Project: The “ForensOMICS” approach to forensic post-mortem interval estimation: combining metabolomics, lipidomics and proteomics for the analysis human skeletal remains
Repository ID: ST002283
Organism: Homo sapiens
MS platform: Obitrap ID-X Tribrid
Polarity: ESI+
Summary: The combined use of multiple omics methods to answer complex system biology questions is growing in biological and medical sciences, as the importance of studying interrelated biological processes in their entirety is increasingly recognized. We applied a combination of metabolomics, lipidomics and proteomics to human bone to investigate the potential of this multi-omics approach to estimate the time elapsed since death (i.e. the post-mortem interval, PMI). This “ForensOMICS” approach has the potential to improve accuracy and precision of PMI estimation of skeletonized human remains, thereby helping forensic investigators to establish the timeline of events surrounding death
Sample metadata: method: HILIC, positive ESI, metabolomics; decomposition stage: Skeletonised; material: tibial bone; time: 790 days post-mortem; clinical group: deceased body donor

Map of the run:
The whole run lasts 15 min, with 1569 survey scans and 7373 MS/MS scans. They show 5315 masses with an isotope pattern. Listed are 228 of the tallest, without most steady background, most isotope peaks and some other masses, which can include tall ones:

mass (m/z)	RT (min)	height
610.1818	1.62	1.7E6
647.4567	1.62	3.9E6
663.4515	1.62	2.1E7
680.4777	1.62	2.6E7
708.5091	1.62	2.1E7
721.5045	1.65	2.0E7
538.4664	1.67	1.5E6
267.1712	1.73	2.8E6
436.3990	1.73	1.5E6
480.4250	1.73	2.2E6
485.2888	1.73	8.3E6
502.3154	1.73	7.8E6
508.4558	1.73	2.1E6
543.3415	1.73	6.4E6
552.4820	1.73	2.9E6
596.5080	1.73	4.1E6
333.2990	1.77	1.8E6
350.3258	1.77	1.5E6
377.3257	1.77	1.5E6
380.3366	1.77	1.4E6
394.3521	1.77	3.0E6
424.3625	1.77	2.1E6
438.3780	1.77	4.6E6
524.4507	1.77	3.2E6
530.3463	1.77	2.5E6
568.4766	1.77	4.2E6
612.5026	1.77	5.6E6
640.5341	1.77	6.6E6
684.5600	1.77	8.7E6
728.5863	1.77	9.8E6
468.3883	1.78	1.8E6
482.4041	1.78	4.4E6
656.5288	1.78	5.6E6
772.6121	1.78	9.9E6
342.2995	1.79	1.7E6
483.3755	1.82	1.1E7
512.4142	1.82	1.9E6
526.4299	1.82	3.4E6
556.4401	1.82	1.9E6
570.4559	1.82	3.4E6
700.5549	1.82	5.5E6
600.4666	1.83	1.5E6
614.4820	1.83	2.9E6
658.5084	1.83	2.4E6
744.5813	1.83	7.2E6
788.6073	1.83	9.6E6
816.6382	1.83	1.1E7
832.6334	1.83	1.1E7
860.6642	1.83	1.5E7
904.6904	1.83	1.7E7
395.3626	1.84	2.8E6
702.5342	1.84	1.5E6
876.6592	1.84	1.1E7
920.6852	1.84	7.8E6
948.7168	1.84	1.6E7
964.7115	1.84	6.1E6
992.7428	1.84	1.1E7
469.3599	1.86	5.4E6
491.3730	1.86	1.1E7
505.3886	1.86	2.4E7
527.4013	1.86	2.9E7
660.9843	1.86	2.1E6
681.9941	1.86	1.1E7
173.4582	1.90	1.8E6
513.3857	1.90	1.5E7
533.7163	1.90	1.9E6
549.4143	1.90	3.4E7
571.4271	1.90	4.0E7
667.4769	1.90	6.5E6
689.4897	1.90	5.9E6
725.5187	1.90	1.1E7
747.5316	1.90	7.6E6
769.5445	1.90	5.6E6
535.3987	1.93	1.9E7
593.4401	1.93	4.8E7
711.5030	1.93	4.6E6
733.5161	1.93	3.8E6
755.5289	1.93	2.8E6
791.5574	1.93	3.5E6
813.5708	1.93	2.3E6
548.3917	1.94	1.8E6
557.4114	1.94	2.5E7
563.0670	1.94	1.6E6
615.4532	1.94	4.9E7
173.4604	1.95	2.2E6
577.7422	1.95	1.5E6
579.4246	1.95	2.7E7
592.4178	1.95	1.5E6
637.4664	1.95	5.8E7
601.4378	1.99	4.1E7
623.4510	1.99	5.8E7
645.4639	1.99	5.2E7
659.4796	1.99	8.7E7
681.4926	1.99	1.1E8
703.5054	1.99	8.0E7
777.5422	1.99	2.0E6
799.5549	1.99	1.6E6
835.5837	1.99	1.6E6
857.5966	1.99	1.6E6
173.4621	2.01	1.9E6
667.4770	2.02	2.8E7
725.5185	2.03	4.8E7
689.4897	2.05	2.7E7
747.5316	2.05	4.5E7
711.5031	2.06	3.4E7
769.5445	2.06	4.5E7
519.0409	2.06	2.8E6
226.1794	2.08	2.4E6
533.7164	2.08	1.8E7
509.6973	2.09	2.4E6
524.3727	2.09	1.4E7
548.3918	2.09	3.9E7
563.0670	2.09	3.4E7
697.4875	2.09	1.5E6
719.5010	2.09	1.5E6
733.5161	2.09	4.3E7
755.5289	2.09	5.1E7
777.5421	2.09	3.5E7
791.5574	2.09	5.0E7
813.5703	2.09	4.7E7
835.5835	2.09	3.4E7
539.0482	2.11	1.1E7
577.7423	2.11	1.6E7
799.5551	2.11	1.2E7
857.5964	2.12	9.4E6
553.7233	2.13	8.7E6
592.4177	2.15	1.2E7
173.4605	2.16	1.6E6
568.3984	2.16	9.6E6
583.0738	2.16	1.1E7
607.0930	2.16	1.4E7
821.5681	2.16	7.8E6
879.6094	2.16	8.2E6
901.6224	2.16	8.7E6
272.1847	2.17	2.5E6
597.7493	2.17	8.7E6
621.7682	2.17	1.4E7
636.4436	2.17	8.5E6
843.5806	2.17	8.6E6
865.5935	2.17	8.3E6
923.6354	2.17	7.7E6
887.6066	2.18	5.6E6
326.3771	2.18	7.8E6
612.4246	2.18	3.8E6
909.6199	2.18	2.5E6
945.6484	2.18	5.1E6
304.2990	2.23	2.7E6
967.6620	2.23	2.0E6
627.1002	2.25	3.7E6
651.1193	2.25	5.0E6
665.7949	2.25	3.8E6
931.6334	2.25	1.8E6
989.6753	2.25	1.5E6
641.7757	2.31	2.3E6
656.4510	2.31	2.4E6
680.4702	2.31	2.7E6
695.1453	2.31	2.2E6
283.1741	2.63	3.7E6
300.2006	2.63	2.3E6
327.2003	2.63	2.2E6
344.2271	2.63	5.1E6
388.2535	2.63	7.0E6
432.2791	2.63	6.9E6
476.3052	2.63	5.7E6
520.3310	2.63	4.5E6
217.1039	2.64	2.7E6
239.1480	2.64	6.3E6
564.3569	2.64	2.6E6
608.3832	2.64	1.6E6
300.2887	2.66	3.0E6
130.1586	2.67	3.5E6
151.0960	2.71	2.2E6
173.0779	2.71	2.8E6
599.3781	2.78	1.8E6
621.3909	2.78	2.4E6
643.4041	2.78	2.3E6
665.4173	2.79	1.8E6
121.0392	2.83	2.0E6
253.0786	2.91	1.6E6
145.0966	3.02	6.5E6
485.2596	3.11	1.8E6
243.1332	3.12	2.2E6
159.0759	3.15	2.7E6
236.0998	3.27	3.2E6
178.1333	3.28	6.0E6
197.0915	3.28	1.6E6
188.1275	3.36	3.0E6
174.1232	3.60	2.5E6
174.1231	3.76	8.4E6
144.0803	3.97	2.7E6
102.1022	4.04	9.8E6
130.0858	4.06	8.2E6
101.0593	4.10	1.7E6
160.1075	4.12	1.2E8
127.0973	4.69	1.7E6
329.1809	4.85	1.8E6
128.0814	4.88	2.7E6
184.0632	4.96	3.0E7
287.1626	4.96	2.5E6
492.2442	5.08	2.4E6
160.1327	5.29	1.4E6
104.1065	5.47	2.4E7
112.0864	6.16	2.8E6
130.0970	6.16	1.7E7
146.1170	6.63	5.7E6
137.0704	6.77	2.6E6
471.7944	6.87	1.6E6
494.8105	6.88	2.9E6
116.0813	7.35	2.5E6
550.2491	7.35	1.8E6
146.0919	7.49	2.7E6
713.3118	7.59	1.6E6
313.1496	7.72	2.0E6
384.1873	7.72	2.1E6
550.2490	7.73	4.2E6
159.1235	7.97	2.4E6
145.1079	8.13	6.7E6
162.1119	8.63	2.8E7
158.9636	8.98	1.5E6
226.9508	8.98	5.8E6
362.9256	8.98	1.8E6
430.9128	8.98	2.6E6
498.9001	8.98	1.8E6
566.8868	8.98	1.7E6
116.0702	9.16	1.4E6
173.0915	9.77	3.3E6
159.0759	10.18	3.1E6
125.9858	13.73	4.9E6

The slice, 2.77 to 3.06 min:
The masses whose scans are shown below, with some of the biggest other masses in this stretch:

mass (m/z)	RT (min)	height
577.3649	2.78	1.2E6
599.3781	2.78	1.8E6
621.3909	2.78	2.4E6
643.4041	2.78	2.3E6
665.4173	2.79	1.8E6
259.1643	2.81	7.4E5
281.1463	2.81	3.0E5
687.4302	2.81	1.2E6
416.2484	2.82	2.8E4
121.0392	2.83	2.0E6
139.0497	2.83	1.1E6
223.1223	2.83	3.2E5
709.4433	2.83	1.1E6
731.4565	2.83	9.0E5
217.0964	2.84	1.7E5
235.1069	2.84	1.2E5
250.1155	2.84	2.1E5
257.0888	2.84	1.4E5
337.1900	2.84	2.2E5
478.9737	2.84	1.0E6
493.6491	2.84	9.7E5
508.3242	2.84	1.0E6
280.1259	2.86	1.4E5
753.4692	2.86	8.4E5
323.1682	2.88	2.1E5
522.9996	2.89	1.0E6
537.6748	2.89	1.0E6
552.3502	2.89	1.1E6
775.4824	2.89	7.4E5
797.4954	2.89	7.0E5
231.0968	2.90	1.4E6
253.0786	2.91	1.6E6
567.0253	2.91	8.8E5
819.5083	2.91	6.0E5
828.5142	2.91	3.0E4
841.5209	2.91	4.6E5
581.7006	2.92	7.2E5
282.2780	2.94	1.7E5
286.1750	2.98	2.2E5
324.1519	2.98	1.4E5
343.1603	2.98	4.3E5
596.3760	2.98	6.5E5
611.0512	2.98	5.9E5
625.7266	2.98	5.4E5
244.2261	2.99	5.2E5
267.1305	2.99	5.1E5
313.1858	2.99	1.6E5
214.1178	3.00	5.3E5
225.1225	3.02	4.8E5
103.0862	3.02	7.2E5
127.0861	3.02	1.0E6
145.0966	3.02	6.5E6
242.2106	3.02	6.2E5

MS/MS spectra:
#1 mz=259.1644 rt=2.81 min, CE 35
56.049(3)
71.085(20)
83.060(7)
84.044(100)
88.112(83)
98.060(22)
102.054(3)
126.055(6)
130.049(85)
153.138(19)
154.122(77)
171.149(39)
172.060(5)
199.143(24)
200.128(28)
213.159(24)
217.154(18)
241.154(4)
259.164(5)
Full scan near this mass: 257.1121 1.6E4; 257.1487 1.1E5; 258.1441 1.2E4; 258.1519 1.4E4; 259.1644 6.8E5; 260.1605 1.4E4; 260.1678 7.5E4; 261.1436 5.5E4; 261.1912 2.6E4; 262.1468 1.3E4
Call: C12H23N2O4+; most likely C12H22N2O4 as [M+H]+. No structure assigned. Estimated probability 0.99. Likely class: Carboxylic acids and derivatives.
Peak assignments: 71.085: C5H11+; 83.060: C4H7N2+; 84.044: C4H6NO+; 88.112: C5H14N+; 98.060: C5H8NO+; 126.055: C6H8NO2+; 130.049: C5H8NO3+; 153.138: C9H17N2+; 154.122: C9H16NO+; 171.149: C9H19N2O+ (C3H4O3 lost); 172.060: C7H10NO4+ (C5H13N lost); 199.143: C10H19N2O2+ (C2H4O2 lost); 200.128: C10H18NO3+ (C2H5NO lost); 213.159: C11H21N2O2+ (CH2O2 lost); 217.154: C10H21N2O3+ (C2H2O lost); 241.154: C12H21N2O3+ (H2O lost); 259.164: precursor
Possible structures for C12H22N2O4 [M+H]+ (probability): CCCCCNC(=O)CCC(NC(C)=O)C(=O)O (in silico): 0.09; CC(=O)NC(CCC(=O)NCCC(C)C)C(=O)O (in silico): 0.04; something else: 0.87

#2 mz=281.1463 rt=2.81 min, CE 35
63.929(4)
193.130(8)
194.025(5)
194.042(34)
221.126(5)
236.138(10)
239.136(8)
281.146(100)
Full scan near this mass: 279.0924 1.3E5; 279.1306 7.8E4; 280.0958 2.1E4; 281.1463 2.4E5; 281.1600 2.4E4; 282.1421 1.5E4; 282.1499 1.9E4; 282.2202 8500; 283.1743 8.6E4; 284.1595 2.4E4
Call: Appears at about the same time as scan 1, and together they fit one molecule, C12H22N2O4, as [M+H]+ there and [M+Na]+ here. The ion is then C12H22N2NaO4+.
Peak assignments: 193.130: C9H18N2NaO+ (C3H4O3 lost); 194.042: C7H9NNaO4+ (C5H13N lost); 221.126: C10H18N2NaO2+ (C2H4O2 lost); 239.136: C10H20N2NaO3+ (C2H2O lost); 281.146: precursor

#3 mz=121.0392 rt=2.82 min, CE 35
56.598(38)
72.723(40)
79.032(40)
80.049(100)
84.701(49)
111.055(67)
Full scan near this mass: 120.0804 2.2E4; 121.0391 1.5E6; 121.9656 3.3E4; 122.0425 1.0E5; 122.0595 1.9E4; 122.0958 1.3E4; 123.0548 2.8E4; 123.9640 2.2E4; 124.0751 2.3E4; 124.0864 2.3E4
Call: Tentative composition C6H5N2O+. This scan alone may not settle the call. Much of the strong signal is not assigned to this ion.

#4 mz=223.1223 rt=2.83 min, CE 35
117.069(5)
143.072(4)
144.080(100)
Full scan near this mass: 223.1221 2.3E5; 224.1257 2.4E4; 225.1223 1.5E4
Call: C15H15N2+; most likely C15H15N2 as [M]+. No structure assigned. Estimated probability 0.92. Likely class: Indoles and derivatives.
Peak assignments: 117.069: C9H9+; 144.080: C10H10N+ (C5H5N lost)
Possible structures for C15H15N2 [M]+ (probability): 3-(2-pyridin-1-ium-1-ylethyl)-1H-indole, c1cc[n+](CCc2c[nH]c3ccccc23)cc1: 0.48; something else: 0.52

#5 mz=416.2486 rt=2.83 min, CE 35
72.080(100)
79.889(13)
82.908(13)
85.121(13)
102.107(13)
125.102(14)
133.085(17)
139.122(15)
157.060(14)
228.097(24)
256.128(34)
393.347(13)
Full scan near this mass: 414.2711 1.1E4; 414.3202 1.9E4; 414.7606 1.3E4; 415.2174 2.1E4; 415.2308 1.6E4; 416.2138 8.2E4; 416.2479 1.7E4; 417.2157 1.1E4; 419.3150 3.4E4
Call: No confident formula. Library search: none. The spectrum may be mixed.

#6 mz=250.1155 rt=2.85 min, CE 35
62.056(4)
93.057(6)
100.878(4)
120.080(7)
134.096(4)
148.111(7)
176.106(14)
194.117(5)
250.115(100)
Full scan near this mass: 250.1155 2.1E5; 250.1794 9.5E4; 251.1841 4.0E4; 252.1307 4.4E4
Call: Composition C10H17N3NaO3+; not identified further. This ion alone may not settle the call.

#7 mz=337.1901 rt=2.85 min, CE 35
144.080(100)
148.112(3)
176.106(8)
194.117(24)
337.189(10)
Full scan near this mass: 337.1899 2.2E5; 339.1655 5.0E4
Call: Composition C21H25N2O2+; not identified further. Estimated probability 0.97.
Peak assignments: 144.080: C10H10N+; 176.106: C11H14NO+; 194.117: C11H16NO2+; 337.189: precursor

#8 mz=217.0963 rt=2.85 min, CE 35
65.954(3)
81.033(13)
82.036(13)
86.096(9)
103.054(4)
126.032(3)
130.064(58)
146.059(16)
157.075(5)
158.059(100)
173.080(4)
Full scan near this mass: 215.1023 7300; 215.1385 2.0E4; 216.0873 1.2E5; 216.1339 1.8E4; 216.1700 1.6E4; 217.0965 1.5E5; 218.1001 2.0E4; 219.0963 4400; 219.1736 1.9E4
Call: Composition C12H13N2O2+; not identified further. Estimated probability 1.00.
Peak assignments: 81.033: C5H5O+; 130.064: C9H8N+ (C3H5NO2 lost); 146.059: C9H8NO+ (C3H5NO lost); 157.075: C10H9N2+ (C2H4O2 lost); 158.059: C10H8NO+ (C2H5NO lost)
Possible structures (probability): N-[2-(2-oxoindol-3-yl)ethyl]acetamide, CC(=O)NCCC1=c2ccccc2=NC1=O as [M+H]+: 0.09; N-acetyl-2-(1H-indol-3-yl)acetamide, CC(=O)NC(=O)Cc1c[nH]c2ccccc12 as [M+H]+: 0.06; CC(=O)N(C=O)Cc1c[nH]c2ccccc12 as [M+H]+ (in silico): 0.06; N-(1H-indol-3-ylmethyl)-2-oxopropanamide, CC(=O)C(=O)NCc1c[nH]c2ccccc12 as [M+H]+: 0.05; Bacilsubteramide A, CC(=O)NCCC1(O)C(=O)Nc2ccccc21 as [M+H-H2O]+: 0.04; something else: 0.70

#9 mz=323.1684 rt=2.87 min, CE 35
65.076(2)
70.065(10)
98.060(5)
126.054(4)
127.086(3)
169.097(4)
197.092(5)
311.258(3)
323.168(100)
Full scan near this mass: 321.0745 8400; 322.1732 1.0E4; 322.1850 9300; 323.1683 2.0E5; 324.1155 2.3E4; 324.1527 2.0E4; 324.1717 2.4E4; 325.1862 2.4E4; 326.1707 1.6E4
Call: No confident formula. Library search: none.

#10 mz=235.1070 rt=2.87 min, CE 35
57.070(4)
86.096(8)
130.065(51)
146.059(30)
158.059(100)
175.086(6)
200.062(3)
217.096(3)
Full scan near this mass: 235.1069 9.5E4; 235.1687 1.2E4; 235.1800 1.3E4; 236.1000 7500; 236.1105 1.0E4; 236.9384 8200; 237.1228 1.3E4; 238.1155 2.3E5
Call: Tentatively Bacilsubteramide A, CC(=O)NCCC1(O)C(=O)Nc2ccccc21 (C12H14N2O3, [M+H]+). Estimated probability 0.66. Likely class: Indoles and derivatives.
Peak assignments: 57.070: C4H9+; 130.065: C9H8N+; 146.059: C9H8NO+ (C3H7NO2 lost); 158.059: C10H8NO+ (C2H7NO2 lost); 175.086: C10H11N2O+ (C2H4O2 lost)
Possible structures for C12H14N2O3 [M+H]+ (probability): Bacilsubteramide A, CC(=O)NCCC1(O)C(=O)Nc2ccccc21: 0.66; something else: 0.34

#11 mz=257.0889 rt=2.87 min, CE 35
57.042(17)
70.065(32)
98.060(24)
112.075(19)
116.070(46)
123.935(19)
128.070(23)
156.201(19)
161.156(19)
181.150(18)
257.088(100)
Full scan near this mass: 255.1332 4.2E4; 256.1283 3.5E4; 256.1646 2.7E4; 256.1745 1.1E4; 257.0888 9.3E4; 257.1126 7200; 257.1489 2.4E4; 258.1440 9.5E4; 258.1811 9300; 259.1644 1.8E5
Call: Elutes with scan 10, and the two masses fit one molecule, C12H14N2O3, as [M+H]+ there and [M+Na]+ here. Tentatively Bacilsubteramide A, CC(=O)NCCC1(O)C(=O)Nc2ccccc21 (C12H14N2O3, [M+Na]+). This ion alone may not settle the call. Estimated probability 0.62.
Peak assignments: 70.065: C4H8N+; 98.060: C5H8NO+; 112.075: C6H10NO+; 116.070: C5H10NO2+; 128.070: C6H10NO2+; 257.088: precursor

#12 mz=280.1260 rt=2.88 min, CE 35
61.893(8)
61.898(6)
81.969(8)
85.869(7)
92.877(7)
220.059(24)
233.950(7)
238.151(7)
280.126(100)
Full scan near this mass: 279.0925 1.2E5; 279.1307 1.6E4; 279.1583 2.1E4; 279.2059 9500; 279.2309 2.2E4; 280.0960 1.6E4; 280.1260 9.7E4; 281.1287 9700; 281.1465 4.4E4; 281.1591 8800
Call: Tentative composition C11H19N3NaO4+. This ion alone may not settle the call.

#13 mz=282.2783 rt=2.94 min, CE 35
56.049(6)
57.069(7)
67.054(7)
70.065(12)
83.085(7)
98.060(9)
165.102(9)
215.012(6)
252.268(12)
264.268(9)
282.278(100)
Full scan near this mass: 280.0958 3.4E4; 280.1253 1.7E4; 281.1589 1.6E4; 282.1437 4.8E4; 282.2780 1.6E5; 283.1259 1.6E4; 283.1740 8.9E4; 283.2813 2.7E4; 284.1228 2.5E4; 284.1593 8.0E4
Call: Composition C18H36NO+; not identified further. Estimated probability 1.00.
Peak assignments: 56.049: C3H6N+; 57.069: C4H9+; 67.054: C5H7+; 70.065: C4H8N+; 83.085: C6H11+; 98.060: C5H8NO+; 252.268: C17H34N+ (CH2O lost); 282.278: precursor

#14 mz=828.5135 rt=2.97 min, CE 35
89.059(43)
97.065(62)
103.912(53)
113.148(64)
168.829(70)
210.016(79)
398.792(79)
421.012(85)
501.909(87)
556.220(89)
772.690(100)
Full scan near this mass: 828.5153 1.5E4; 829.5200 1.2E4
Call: Tentative composition C36H78NO19+. This scan alone may not settle the call. Much of the strong signal is not assigned to this ion.

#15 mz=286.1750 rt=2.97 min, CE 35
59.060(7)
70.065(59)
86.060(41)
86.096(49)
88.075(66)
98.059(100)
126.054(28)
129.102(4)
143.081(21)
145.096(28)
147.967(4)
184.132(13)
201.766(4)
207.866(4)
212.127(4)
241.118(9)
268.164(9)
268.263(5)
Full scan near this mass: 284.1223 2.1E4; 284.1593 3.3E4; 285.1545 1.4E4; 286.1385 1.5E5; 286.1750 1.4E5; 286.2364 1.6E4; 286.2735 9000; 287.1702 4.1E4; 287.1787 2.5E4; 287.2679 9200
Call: C13H24N3O4+; most likely C13H23N3O4 as [M+H]+. No structure assigned. Estimated probability 0.77. The spectrum may be mixed.
Peak assignments: 59.060: C2H7N2+; 70.065: C4H8N+; 86.060: C4H8NO+; 86.096: C5H12N+; 88.075: C4H10NO+; 98.059: C5H8NO+; 126.054: C6H8NO2+; 143.081: C6H11N2O2+; 145.096: C6H13N2O2+; 184.132: C10H18NO2+; 212.127: C11H18NO3+ (C2H6N2O lost); 241.118: C11H17N2O4+ (C2H7N lost); 268.164: C13H22N3O3+ (H2O lost)

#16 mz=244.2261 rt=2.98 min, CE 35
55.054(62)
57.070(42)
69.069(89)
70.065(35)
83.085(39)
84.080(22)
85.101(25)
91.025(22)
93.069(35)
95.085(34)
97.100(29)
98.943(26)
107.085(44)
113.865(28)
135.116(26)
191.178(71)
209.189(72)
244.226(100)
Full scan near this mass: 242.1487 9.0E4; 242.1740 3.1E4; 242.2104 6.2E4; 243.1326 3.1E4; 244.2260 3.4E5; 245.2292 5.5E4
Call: Composition C14H30NO2+; not identified further. Estimated probability 1.00.
Peak assignments: 55.054: C4H7+; 57.070: C4H9+; 69.069: C5H9+; 70.065: C4H8N+; 83.085: C6H11+; 84.080: C5H10N+; 85.101: C6H13+; 93.069: C7H9+; 95.085: C7H11+; 97.100: C7H13+; 107.085: C8H11+; 191.178: C14H23+ (2 H2O + NH3 lost); 209.189: C14H25O+ (H2O + NH3 lost); 244.226: precursor

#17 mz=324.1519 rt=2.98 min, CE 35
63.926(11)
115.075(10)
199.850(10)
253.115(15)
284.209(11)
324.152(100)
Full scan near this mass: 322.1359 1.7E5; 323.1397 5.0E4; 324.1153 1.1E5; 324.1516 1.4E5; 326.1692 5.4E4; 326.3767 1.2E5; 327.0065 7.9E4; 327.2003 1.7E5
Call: Tentative composition C13H23N3NaO5+. This ion alone may not settle the call.

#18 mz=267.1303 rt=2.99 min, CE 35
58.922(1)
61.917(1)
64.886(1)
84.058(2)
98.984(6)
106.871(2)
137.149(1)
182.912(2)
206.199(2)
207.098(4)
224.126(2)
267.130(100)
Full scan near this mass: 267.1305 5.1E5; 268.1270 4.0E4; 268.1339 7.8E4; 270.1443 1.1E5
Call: Tentative composition C11H20N2NaO4+. This scan alone may not settle the call.

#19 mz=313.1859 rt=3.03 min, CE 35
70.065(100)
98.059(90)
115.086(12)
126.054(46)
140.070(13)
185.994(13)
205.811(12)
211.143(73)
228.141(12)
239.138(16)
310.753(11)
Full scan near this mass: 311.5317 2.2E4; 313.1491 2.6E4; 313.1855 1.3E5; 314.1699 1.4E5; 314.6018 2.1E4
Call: C14H25N4O4+; most likely C14H24N4O4 as [M+H]+. No structure assigned. Estimated probability 0.76. Likely class: Carboxylic acids and derivatives.
Peak assignments: 70.065: C4H8N+; 98.059: C5H8NO+; 115.086: C5H11N2O+; 126.054: C6H8NO2+; 140.070: C7H10NO2+; 211.143: C11H19N2O2+; 239.138: C12H19N2O3+ (C2H6N2O lost)
Possible structures for C14H24N4O4 [M+H]+ (probability): CC(C)CC(NC(=O)C1CCCN1C=O)C(=O)NCC(N)=O: 0.12; CCC(C)C(NC(=O)C1CCCN1C=O)C(=O)NCC(N)=O (in silico): 0.04; something else: 0.84

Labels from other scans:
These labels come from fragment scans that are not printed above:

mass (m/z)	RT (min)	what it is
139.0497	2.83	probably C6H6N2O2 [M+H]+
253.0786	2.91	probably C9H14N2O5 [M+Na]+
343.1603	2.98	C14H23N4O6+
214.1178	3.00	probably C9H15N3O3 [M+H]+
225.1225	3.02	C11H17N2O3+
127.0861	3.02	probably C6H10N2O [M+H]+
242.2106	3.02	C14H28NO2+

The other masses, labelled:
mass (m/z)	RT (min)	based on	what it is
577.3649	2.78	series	probably an ethoxylated polymer, in a series 44.026 Da apart in neutral mass
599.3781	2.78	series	probably an ethoxylated polymer, in a series 44.026 Da apart in neutral mass
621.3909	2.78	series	probably an ethoxylated polymer, in a series 44.026 Da apart in neutral mass
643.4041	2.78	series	probably an ethoxylated polymer, in a series 44.026 Da apart in neutral mass
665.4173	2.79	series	probably an ethoxylated polymer, in a series 44.026 Da apart in neutral mass
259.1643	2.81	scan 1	probably C12H22N2O4 [M+H]+
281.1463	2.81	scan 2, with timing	probably [M+Na]+ of the molecule that gives 259.1643 (C12H22N2O4)
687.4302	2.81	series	probably an ethoxylated polymer, in a series 44.026 Da apart in neutral mass
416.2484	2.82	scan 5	unknown
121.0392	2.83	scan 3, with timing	probably [M+H-H2O]+ of the molecule that gives 139.0497 (C6H6N2O2)
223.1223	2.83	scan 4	probably C15H15N2 [M]+
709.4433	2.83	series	probably an ethoxylated polymer, in a series 44.026 Da apart in neutral mass
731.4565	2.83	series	probably an ethoxylated polymer, in a series 44.026 Da apart in neutral mass
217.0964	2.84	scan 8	C12H13N2O2+
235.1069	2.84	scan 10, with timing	probably [M+H]+ of the molecule that gives 257.0888 (tentatively Bacilsubteramide A)
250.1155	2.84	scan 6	probably C10H17N3NaO3+
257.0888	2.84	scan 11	tentatively Bacilsubteramide A, C12H14N2O3 [M+Na]+
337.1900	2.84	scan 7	C21H25N2O2+
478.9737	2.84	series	probably an ethoxylated polymer, in a series 44.026 Da apart in neutral mass
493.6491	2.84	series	probably an ethoxylated polymer, in a series 44.026 Da apart in neutral mass
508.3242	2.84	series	probably an ethoxylated polymer, in a series 44.026 Da apart in neutral mass
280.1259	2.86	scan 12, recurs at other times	tentatively C11H19N3NaO4+ (perhaps background, or a peak's tail)
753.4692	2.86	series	probably an ethoxylated polymer, in a series 44.026 Da apart in neutral mass
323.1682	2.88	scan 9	unknown
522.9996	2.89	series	probably an ethoxylated polymer, in a series 44.026 Da apart in neutral mass
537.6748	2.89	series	probably an ethoxylated polymer, in a series 44.026 Da apart in neutral mass
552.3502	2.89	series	probably an ethoxylated polymer, in a series 44.026 Da apart in neutral mass
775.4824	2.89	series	probably an ethoxylated polymer, in a series 44.026 Da apart in neutral mass
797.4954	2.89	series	probably an ethoxylated polymer, in a series 44.026 Da apart in neutral mass
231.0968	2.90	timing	probably [M+H]+ of the molecule that gives 253.0786 (C9H14N2O5)
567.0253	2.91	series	probably an ethoxylated polymer, in a series 44.026 Da apart in neutral mass
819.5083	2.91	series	probably an ethoxylated polymer, in a series 44.026 Da apart in neutral mass
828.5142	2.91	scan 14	tentatively C36H78NO19+ (the spectrum may be mixed)
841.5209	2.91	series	probably an ethoxylated polymer, in a series 44.026 Da apart in neutral mass
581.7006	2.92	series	probably an ethoxylated polymer, in a series 44.026 Da apart in neutral mass
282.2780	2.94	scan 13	C18H36NO+
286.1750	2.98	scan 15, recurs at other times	probably C13H23N3O4 [M+H]+ (the spectrum may be mixed) (perhaps background, or a peak's tail)
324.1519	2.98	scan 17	tentatively C13H23N3NaO5+
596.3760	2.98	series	probably an ethoxylated polymer, in a series 44.026 Da apart in neutral mass
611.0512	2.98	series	probably an ethoxylated polymer, in a series 44.026 Da apart in neutral mass
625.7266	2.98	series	probably an ethoxylated polymer, in a series 44.026 Da apart in neutral mass
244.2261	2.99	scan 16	C14H30NO2+
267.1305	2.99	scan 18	tentatively C11H20N2NaO4+
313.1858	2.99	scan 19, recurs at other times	probably C14H24N4O4 [M+H]+ (perhaps background, or a peak's tail)
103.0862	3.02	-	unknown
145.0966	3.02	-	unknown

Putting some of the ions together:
- At 2.81 min, 2 masses probably come from one molecule, C12H22N2O4: 259.1643 [M+H]+ and 281.1463 [M+Na]+.
- At 2.83 min, 2 masses probably come from one molecule, C6H6N2O2: 139.0497 [M+H]+ and 121.0392 [M+H-H2O]+.
- At 2.84 min, 2 masses probably come from one molecule, tentatively Bacilsubteramide A (C12H14N2O3): 257.0888 [M+Na]+ and 235.1069 [M+H]+.
- At 2.91 min, 2 masses probably come from one molecule, C9H14N2O5: 253.0786 [M+Na]+ and 231.0968 [M+H]+.